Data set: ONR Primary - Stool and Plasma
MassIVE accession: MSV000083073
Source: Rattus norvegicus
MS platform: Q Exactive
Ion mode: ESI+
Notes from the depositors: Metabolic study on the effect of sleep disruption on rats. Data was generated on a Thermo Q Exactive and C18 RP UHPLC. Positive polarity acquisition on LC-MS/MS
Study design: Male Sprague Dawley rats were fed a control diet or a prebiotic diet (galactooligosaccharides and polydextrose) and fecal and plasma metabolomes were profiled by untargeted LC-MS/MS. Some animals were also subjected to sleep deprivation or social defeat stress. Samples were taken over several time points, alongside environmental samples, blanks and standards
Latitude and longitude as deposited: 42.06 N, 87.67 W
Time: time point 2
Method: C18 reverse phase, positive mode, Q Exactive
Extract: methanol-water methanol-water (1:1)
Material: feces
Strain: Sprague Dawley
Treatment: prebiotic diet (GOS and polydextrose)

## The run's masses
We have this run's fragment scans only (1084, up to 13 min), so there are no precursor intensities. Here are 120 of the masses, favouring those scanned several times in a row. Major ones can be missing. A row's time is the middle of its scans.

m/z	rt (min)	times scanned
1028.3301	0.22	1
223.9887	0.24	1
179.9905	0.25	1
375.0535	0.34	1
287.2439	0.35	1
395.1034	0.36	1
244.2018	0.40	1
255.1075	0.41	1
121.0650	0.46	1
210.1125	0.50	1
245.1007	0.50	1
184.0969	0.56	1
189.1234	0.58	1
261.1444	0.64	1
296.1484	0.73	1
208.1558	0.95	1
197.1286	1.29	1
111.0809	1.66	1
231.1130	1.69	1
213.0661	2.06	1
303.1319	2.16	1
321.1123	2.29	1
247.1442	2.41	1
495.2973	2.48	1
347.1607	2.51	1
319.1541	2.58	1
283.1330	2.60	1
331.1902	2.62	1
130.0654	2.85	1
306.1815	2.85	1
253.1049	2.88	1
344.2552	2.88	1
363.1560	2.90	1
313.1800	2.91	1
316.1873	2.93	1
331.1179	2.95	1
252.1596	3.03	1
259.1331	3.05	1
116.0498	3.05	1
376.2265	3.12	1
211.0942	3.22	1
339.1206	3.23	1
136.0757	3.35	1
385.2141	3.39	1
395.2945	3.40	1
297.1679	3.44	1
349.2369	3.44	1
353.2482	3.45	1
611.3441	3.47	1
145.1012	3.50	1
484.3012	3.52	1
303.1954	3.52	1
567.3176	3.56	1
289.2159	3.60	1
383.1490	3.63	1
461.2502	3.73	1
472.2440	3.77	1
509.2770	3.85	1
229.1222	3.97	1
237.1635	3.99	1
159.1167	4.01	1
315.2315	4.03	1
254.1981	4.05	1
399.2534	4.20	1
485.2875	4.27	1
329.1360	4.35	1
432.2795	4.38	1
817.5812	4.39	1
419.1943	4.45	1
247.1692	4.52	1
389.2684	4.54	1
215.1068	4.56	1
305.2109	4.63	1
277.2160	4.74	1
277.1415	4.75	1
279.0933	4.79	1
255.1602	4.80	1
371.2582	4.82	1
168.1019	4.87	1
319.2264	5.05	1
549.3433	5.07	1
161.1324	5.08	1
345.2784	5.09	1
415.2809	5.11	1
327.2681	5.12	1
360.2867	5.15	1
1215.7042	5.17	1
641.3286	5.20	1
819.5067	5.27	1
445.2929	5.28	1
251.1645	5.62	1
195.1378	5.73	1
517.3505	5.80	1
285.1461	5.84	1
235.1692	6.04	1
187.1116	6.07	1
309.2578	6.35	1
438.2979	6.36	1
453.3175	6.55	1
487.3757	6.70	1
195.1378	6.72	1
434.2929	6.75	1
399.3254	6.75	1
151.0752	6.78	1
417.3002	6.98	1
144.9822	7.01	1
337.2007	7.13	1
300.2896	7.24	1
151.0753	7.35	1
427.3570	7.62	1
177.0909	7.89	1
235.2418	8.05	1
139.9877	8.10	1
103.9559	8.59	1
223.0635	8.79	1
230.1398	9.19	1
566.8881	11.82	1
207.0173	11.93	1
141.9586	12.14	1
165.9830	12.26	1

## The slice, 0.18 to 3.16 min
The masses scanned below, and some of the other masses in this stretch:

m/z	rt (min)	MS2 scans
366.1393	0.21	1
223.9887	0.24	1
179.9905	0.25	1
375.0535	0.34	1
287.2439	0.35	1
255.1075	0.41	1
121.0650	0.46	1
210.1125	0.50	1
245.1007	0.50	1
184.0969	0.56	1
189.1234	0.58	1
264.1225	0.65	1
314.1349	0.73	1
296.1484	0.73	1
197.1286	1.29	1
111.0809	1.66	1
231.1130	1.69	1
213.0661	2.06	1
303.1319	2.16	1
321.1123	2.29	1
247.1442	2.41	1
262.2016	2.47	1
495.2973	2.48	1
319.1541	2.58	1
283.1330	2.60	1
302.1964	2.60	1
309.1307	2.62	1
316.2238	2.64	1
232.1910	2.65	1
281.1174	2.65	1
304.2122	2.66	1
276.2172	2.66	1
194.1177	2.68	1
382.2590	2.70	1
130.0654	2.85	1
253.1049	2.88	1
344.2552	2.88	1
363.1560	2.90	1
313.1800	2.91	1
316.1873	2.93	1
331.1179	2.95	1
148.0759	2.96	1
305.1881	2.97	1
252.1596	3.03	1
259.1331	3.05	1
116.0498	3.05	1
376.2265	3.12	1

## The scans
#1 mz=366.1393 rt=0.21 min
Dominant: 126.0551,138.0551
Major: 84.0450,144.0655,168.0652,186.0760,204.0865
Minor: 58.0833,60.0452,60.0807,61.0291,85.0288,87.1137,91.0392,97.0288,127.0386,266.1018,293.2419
Likely formula C14H25NO11 ([M+H-H2O]+, ion C14H24NO10+).
Peak assignments: m/z 60.0452 C2H6NO+; m/z 60.0807 C3H10N+; m/z 61.0291 C2H5O2+; m/z 84.0450 C4H6NO+; m/z 85.0288 C4H5O2+; m/z 91.0392 C3H7O3+; m/z 97.0288 C5H5O2+; m/z 126.0551 C6H8NO2+; m/z 127.0386 C6H7O3+; m/z 138.0551 C7H8NO2+; m/z 144.0655 C6H10NO3+; m/z 168.0652 C8H10NO3+; m/z 186.0760 C8H12NO4+; m/z 204.0865 C8H14NO5+; m/z 266.1018 C13H16NO5+
Structure candidates for C14H25NO11 [M+H-H2O]+, most likely first: Glycan Lacto-N-biose, CC(=O)NC1C(O)OC(CO)C(O)C1OC1OC(CO)C(O)C(O)C1O (0.06); Gal.beta.1-4GlcNAc, CC(=O)NC1C(O)OC(CO)C(OC2OC(CO)C(O)C(O)C2O)C1O (0.04); other (0.90)

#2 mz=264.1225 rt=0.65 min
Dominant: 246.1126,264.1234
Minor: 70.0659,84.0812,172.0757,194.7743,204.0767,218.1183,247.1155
Ion formula C14H18NO4+; adduct and structure open.
Peak assignments: m/z 70.0659 C4H8N+; m/z 84.0812 C5H10N+; m/z 172.0757 C11H10NO+ loss of C3H8O3; m/z 218.1183 C13H16NO2+ loss of CH2O2; m/z 246.1126 C14H16NO3+ loss of H2O; m/z 264.1234 precursor

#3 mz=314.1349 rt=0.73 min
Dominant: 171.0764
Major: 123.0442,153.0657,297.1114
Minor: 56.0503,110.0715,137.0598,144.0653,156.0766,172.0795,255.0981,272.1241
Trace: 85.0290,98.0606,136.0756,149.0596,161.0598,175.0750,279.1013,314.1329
Ion C13H20N3O6+; neutral C13H19N3O6, RDBE 6; structure open.
Peak assignments: m/z 56.0503 C3H6N+; m/z 110.0715 C5H8N3+; m/z 123.0442 C7H7O2+; m/z 137.0598 C8H9O2+; m/z 144.0653 C6H10NO3+; m/z 153.0657 C7H9N2O2+; m/z 156.0766 C6H10N3O2+; m/z 171.0764 C7H11N2O3+; m/z 255.0981 C11H15N2O5+ loss of C2H5NO; m/z 272.1241 C11H18N3O5+ loss of C2H2O; m/z 314.1329 precursor

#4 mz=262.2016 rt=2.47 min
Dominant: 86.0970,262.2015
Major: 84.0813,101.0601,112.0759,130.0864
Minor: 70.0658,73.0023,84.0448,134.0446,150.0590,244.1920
Tentative composition C13H28NO4+.
Peak assignments: m/z 70.0658 C4H8N+; m/z 84.0448 C4H6NO+; m/z 84.0813 C5H10N+; m/z 86.0970 C5H12N+; m/z 101.0601 C5H9O2+; m/z 112.0759 C6H10NO+; m/z 130.0864 C6H12NO2+; m/z 134.0446 C4H8NO4+; m/z 244.1920 C13H26NO3+ loss of H2O; m/z 262.2015 precursor

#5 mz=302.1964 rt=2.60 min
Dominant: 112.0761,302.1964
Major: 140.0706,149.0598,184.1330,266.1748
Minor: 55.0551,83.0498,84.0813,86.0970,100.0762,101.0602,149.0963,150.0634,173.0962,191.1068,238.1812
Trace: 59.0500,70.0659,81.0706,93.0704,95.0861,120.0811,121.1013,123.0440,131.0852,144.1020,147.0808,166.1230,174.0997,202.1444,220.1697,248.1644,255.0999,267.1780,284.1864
Likely formula C15H27NO5 ([M+H]+, ion C15H28NO5+).
Peak assignments: m/z 55.0551 C4H7+; m/z 81.0706 C6H9+; m/z 83.0498 C5H7O+; m/z 84.0813 C5H10N+; m/z 86.0970 C5H12N+; m/z 93.0704 C7H9+; m/z 100.0762 C5H10NO+; m/z 101.0602 C5H9O2+; m/z 112.0761 C6H10NO+; m/z 140.0706 C7H10NO2+; m/z 147.0808 C10H11O+; m/z 149.0598 C9H9O2+; m/z 149.0963 C10H13O+; m/z 166.1230 C10H16NO+; m/z 173.0962 C12H13O+; m/z 184.1330 C10H18NO2+; m/z 191.1068 C12H15O2+; m/z 202.1444 C10H20NO3+; m/z 220.1697 C14H22NO+; m/z 238.1812 C14H24NO2+ loss of CH2O2 + H2O; m/z 248.1644 C15H22NO2+ loss of 3 H2O; m/z 266.1748 C15H24NO3+ loss of 2 H2O; m/z 284.1864 C15H26NO4+ loss of H2O; m/z 302.1964 precursor

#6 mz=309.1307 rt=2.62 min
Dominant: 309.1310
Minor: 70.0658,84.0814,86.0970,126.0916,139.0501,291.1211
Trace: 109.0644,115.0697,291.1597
Level 4: C12H16N6O4 | [M+H]+.
Peak assignments: m/z 70.0658 C4H8N+; m/z 84.0814 C5H10N+; m/z 86.0970 C5H12N+; m/z 109.0644 C7H9O+; m/z 126.0916 C7H12NO+; m/z 139.0501 C6H7N2O2+; m/z 291.1211 C12H15N6O3+ loss of H2O; m/z 309.1310 precursor

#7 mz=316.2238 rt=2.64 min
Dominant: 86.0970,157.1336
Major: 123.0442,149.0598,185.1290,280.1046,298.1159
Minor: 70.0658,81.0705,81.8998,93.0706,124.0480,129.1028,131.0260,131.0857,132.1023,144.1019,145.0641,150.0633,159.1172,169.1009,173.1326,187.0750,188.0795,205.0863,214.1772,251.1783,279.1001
Likely formula C15H29N3O4 ([M+H]+, ion C15H30N3O4+).
Peak assignments: m/z 70.0658 C4H8N+; m/z 81.0705 C6H9+; m/z 86.0970 C5H12N+; m/z 93.0706 C7H9+; m/z 123.0442 C7H7O2+; m/z 129.1028 C6H13N2O+; m/z 131.0857 C10H11+; m/z 132.1023 C6H14NO2+; m/z 144.1019 C7H14NO2+; m/z 145.0641 C10H9O+; m/z 149.0598 C9H9O2+; m/z 157.1336 C8H17N2O+; m/z 159.1172 C12H15+; m/z 169.1009 C13H13+; m/z 173.1326 C13H17+; m/z 185.1290 C9H17N2O2+

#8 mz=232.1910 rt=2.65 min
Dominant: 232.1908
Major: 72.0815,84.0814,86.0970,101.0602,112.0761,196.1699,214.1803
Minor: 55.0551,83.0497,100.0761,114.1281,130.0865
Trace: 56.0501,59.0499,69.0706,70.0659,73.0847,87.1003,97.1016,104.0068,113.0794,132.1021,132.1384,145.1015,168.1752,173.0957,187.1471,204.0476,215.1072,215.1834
Likely formula C12H25NO3 ([M+H]+, ion C12H26NO3+).
Peak assignments: m/z 55.0551 C4H7+; m/z 72.0815 C4H10N+; m/z 83.0497 C5H7O+; m/z 84.0814 C5H10N+; m/z 86.0970 C5H12N+; m/z 97.1016 C7H13+; m/z 100.0761 C5H10NO+; m/z 101.0602 C5H9O2+; m/z 112.0761 C6H10NO+; m/z 114.1281 C7H16N+; m/z 130.0865 C6H12NO2+; m/z 132.1384 C7H18NO+; m/z 168.1752 C11H22N+ loss of CH2O2 + H2O; m/z 196.1699 C12H22NO+ loss of 2 H2O; m/z 214.1803 C12H24NO2+ loss of H2O; m/z 232.1908 precursor

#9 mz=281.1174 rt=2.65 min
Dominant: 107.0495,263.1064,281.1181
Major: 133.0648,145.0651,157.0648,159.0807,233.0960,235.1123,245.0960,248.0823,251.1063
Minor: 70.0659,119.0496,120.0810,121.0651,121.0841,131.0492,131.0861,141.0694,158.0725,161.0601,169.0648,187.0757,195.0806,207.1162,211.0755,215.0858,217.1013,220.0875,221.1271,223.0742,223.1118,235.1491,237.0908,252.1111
The ion is best explained as C18H17O3+.
Peak assignments: m/z 107.0495 C7H7O+; m/z 119.0496 C8H7O+; m/z 121.0651 C8H9O+; m/z 131.0492 C9H7O+; m/z 131.0861 C10H11+; m/z 133.0648 C9H9O+; m/z 141.0694 C11H9+; m/z 145.0651 C10H9O+; m/z 157.0648 C11H9O+; m/z 159.0807 C11H11O+; m/z 161.0601 C10H9O2+; m/z 169.0648 C12H9O+; m/z 187.0757 C12H11O2+ loss of C6H6O; m/z 195.0806 C14H11O+ loss of C4H6O2; m/z 207.1162 C16H15+ loss of C2H2O3; m/z 211.0755 C14H11O2+ loss of C4H6O; m/z 215.0858 C17H11+; m/z 217.1013 C17H13+ loss of CH2O2 + H2O; m/z 223.1118 C16H15O+ loss of C2H2O2; m/z 233.0960 C17H13O+ loss of CH4O2; m/z 235.1123 C17H15O+ loss of CH2O2; m/z 237.0908 C16H13O2+ loss of C2H4O; m/z 245.0960 C18H13O+ loss of 2 H2O; m/z 251.1063 C17H15O2+ loss of CH2O; m/z 263.1064 C18H15O2+ loss of H2O; m/z 281.1181 precursor

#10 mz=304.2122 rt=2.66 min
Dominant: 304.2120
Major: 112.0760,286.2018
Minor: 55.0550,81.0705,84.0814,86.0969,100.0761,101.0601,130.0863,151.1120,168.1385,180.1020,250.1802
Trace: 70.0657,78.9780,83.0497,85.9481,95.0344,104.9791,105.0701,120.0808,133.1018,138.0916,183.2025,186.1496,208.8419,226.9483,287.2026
Likely formula C15H29NO5 ([M+H]+, ion C15H30NO5+).
Peak assignments: m/z 55.0550 C4H7+; m/z 70.0657 C4H8N+; m/z 81.0705 C6H9+; m/z 83.0497 C5H7O+; m/z 84.0814 C5H10N+; m/z 86.0969 C5H12N+; m/z 95.0344 C2H7O4+; m/z 100.0761 C5H10NO+; m/z 101.0601 C5H9O2+; m/z 105.0701 C8H9+; m/z 112.0760 C6H10NO+; m/z 120.0808 C8H10N+; m/z 130.0863 C6H12NO2+; m/z 133.1018 C10H13+; m/z 138.0916 C8H12NO+; m/z 151.1120 C10H15O+; m/z 168.1385 C10H18NO+; m/z 186.1496 C10H20NO2+; m/z 250.1802 C15H24NO2+ loss of 3 H2O; m/z 286.2018 C15H28NO4+ loss of H2O; m/z 304.2120 precursor

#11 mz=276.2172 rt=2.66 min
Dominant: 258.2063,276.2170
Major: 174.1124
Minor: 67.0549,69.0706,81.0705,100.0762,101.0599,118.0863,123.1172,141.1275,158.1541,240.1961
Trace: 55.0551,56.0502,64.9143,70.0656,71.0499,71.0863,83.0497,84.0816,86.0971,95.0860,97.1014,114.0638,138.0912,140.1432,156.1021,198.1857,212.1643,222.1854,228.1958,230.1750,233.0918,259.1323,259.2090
Likely formula C14H29NO4 ([M+H]+, ion C14H30NO4+).
Peak assignments: m/z 55.0551 C4H7+; m/z 67.0549 C5H7+; m/z 69.0706 C5H9+; m/z 71.0863 C5H11+; m/z 81.0705 C6H9+; m/z 83.0497 C5H7O+; m/z 84.0816 C5H10N+; m/z 95.0860 C7H11+; m/z 97.1014 C7H13+; m/z 100.0762 C5H10NO+; m/z 101.0599 C5H9O2+; m/z 118.0863 C5H12NO2+; m/z 123.1172 C9H15+; m/z 138.0912 C8H12NO+; m/z 140.1432 C9H18N+; m/z 141.1275 C9H17O+; m/z 158.1541 C9H20NO+; m/z 174.1124 C8H16NO3+; m/z 212.1643 C12H22NO2+; m/z 222.1854 C14H24NO+ loss of 3 H2O; m/z 228.1958 C13H26NO2+ loss of CH4O2; m/z 230.1750 C12H24NO3+ loss of C2H6O; m/z 240.1961 C14H26NO2+ loss of 2 H2O; m/z 258.2063 C14H28NO3+ loss of H2O; m/z 276.2170 precursor

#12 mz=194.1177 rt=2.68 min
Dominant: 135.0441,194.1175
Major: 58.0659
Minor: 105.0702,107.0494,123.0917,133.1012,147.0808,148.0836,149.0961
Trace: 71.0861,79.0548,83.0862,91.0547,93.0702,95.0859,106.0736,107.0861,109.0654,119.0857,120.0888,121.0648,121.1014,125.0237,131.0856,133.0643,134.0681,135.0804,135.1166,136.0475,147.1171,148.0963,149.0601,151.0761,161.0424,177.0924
Ion formula C11H16NO2+; adduct and structure open.
Peak assignments: m/z 83.0862 C6H11+; m/z 91.0547 C7H7+; m/z 93.0702 C7H9+; m/z 105.0702 C8H9+ loss of C3H7NO2; m/z 107.0494 C7H7O+ loss of C4H9NO; m/z 107.0861 C8H11+ loss of C3H5NO2; m/z 119.0857 C9H11+ loss of C2H5NO2; m/z 121.0648 C8H9O+ loss of C3H7NO; m/z 131.0856 C10H11+ loss of CH5NO2; m/z 133.1012 C10H13+ loss of CH3NO2; m/z 135.0441 C8H7O2+ loss of C3H9N; m/z 135.0804 C9H11O+ loss of C2H5NO; m/z 135.1166 C10H15+ loss of CHNO2; m/z 147.0808 C10H11O+ loss of CH5NO; m/z 149.0601 C9H9O2+ loss of C2H7N; m/z 149.0961 C10H13O+ loss of CH3NO; m/z 194.1175 precursor

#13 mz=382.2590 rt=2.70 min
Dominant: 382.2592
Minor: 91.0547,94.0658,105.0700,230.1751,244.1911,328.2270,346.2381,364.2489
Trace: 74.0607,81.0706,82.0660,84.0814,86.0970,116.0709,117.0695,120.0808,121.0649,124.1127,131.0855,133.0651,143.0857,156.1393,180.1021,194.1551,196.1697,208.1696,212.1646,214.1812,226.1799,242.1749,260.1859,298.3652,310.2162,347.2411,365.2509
Likely formula C21H35NO5 ([M+H]+, ion C21H36NO5+).
Peak assignments: m/z 74.0607 C3H8NO+; m/z 81.0706 C6H9+; m/z 82.0660 C5H8N+; m/z 84.0814 C5H10N+; m/z 86.0970 C5H12N+; m/z 91.0547 C7H7+; m/z 94.0658 C6H8N+; m/z 105.0700 C8H9+; m/z 116.0709 C5H10NO2+; m/z 117.0695 C9H9+; m/z 120.0808 C8H10N+; m/z 121.0649 C8H9O+; m/z 124.1127 C8H14N+; m/z 131.0855 C10H11+; m/z 133.0651 C9H9O+; m/z 143.0857 C11H11+; m/z 156.1393 C9H18NO+; m/z 180.1021 C10H14NO2+; m/z 194.1551 C12H20NO+; m/z 196.1697 C12H22NO+; m/z 208.1696 C13H22NO+; m/z 212.1646 C12H22NO2+; m/z 214.1812 C12H24NO2+; m/z 226.1799 C13H24NO2+; m/z 230.1751 C12H24NO3+; m/z 242.1749 C13H24NO3+; m/z 244.1911 C13H26NO3+; m/z 260.1859 C13H26NO4+; m/z 310.2162 C21H28NO+; m/z 328.2270 C21H30NO2+ loss of 3 H2O; m/z 346.2381 C21H32NO3+ loss of 2 H2O; m/z 364.2489 C21H34NO4+ loss of H2O; m/z 382.2592 precursor

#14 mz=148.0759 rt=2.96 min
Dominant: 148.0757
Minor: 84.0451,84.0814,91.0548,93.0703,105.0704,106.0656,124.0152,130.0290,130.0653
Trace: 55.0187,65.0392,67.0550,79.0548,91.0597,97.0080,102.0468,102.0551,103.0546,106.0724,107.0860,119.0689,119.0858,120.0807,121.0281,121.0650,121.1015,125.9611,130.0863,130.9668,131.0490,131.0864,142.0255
Ion formula C9H10NO+; adduct and structure open.
Peak assignments: m/z 55.0187 C3H3O+ loss of C6H7N; m/z 65.0392 C5H5+ loss of C4H5NO; m/z 67.0550 C5H7+ loss of C4H3NO; m/z 79.0548 C6H7+ loss of C3H3NO; m/z 84.0451 C4H6NO+ loss of C5H4; m/z 91.0548 C7H7+ loss of C2H3NO; m/z 93.0703 C7H9+ loss of C2HNO; m/z 103.0546 C8H7+ loss of CH3NO; m/z 105.0704 C8H9+ loss of HNCO; m/z 106.0656 C7H8N+ loss of C2H2O; m/z 120.0807 C8H10N+ loss of CO; m/z 121.0650 C8H9O+ loss of HCN; m/z 130.0653 C9H8N+ loss of H2O; m/z 131.0490 C9H7O+ loss of NH3; m/z 148.0757 precursor
Structure candidates for C9H9NO [M+H]+, most likely first: O=C1CCc2ccccc2N1 (0.13); 2,3-dihydro-1H-quinolin-4-one, O=C1CCNc2ccccc21 (0.04); Indole-3-carbinol, OCc1c[nH]c2ccccc12 (0.04); other (0.79)

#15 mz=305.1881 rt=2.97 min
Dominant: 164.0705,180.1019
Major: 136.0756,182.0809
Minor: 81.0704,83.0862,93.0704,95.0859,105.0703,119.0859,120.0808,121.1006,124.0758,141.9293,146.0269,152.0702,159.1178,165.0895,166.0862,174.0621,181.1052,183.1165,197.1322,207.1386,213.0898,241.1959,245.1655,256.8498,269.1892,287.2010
Small ions: 124.0758 C7H10NO+, 119.0859 C9H11+, 105.0703 C8H9+, 95.0859 C7H11+, 93.0704 C7H9+, 83.0862 C6H11+, 81.0704 C6H9+.

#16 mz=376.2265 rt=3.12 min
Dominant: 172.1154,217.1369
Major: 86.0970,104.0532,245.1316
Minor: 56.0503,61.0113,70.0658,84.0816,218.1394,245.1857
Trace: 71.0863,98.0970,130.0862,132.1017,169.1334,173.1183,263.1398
Likely formula C17H33N3O4S ([M+H]+, ion C17H34N3O4S+).
Peak assignments: m/z 56.0503 C3H6N+; m/z 61.0113 C2H5S+; m/z 70.0658 C4H8N+; m/z 84.0816 C5H10N+; m/z 86.0970 C5H12N+; m/z 104.0532 C4H10NS+; m/z 172.1154 C9H18NS+; m/z 217.1369 C10H21N2OS+; m/z 245.1316 C11H21N2O2S+; m/z 245.1857 C12H25N2O3+

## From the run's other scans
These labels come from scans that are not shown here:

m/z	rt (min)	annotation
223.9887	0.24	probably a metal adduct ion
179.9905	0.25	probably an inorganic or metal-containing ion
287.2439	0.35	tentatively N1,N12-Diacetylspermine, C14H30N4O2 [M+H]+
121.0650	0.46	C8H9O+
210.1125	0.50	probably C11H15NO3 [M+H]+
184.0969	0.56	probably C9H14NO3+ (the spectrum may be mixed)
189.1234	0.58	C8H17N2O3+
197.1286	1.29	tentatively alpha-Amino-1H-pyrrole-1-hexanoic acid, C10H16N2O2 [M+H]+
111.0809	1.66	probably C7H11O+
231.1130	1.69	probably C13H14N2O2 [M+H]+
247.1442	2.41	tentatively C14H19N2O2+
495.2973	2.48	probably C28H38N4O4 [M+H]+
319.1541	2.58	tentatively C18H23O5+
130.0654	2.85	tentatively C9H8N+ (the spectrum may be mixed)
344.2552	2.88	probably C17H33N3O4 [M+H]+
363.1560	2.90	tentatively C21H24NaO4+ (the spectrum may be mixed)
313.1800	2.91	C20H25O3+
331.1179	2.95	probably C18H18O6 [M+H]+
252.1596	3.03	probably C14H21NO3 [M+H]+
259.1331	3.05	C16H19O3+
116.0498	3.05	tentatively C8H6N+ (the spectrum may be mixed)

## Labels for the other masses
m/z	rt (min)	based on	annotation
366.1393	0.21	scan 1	probably C14H25NO11 [M+H-H2O]+
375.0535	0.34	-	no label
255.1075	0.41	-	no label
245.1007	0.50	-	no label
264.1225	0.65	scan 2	C14H18NO4+
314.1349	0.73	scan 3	C13H20N3O6+
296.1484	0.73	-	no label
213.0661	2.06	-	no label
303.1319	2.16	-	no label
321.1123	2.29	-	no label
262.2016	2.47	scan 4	tentatively C13H28NO4+
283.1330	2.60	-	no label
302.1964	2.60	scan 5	probably C15H27NO5 [M+H]+
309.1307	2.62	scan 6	probably C12H16N6O4 [M+H]+
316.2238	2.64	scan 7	probably C15H29N3O4 [M+H]+
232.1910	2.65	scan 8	probably C12H25NO3 [M+H]+
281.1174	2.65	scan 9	C18H17O3+
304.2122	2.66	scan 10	probably C15H29NO5 [M+H]+
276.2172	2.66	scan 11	probably C14H29NO4 [M+H]+
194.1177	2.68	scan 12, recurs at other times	C11H16NO2+ (perhaps background, or a peak's tail)
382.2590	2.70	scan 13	probably C21H35NO5 [M+H]+
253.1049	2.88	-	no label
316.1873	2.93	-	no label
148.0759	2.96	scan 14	C9H10NO+
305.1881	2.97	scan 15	no label
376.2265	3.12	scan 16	probably C17H33N3O4S [M+H]+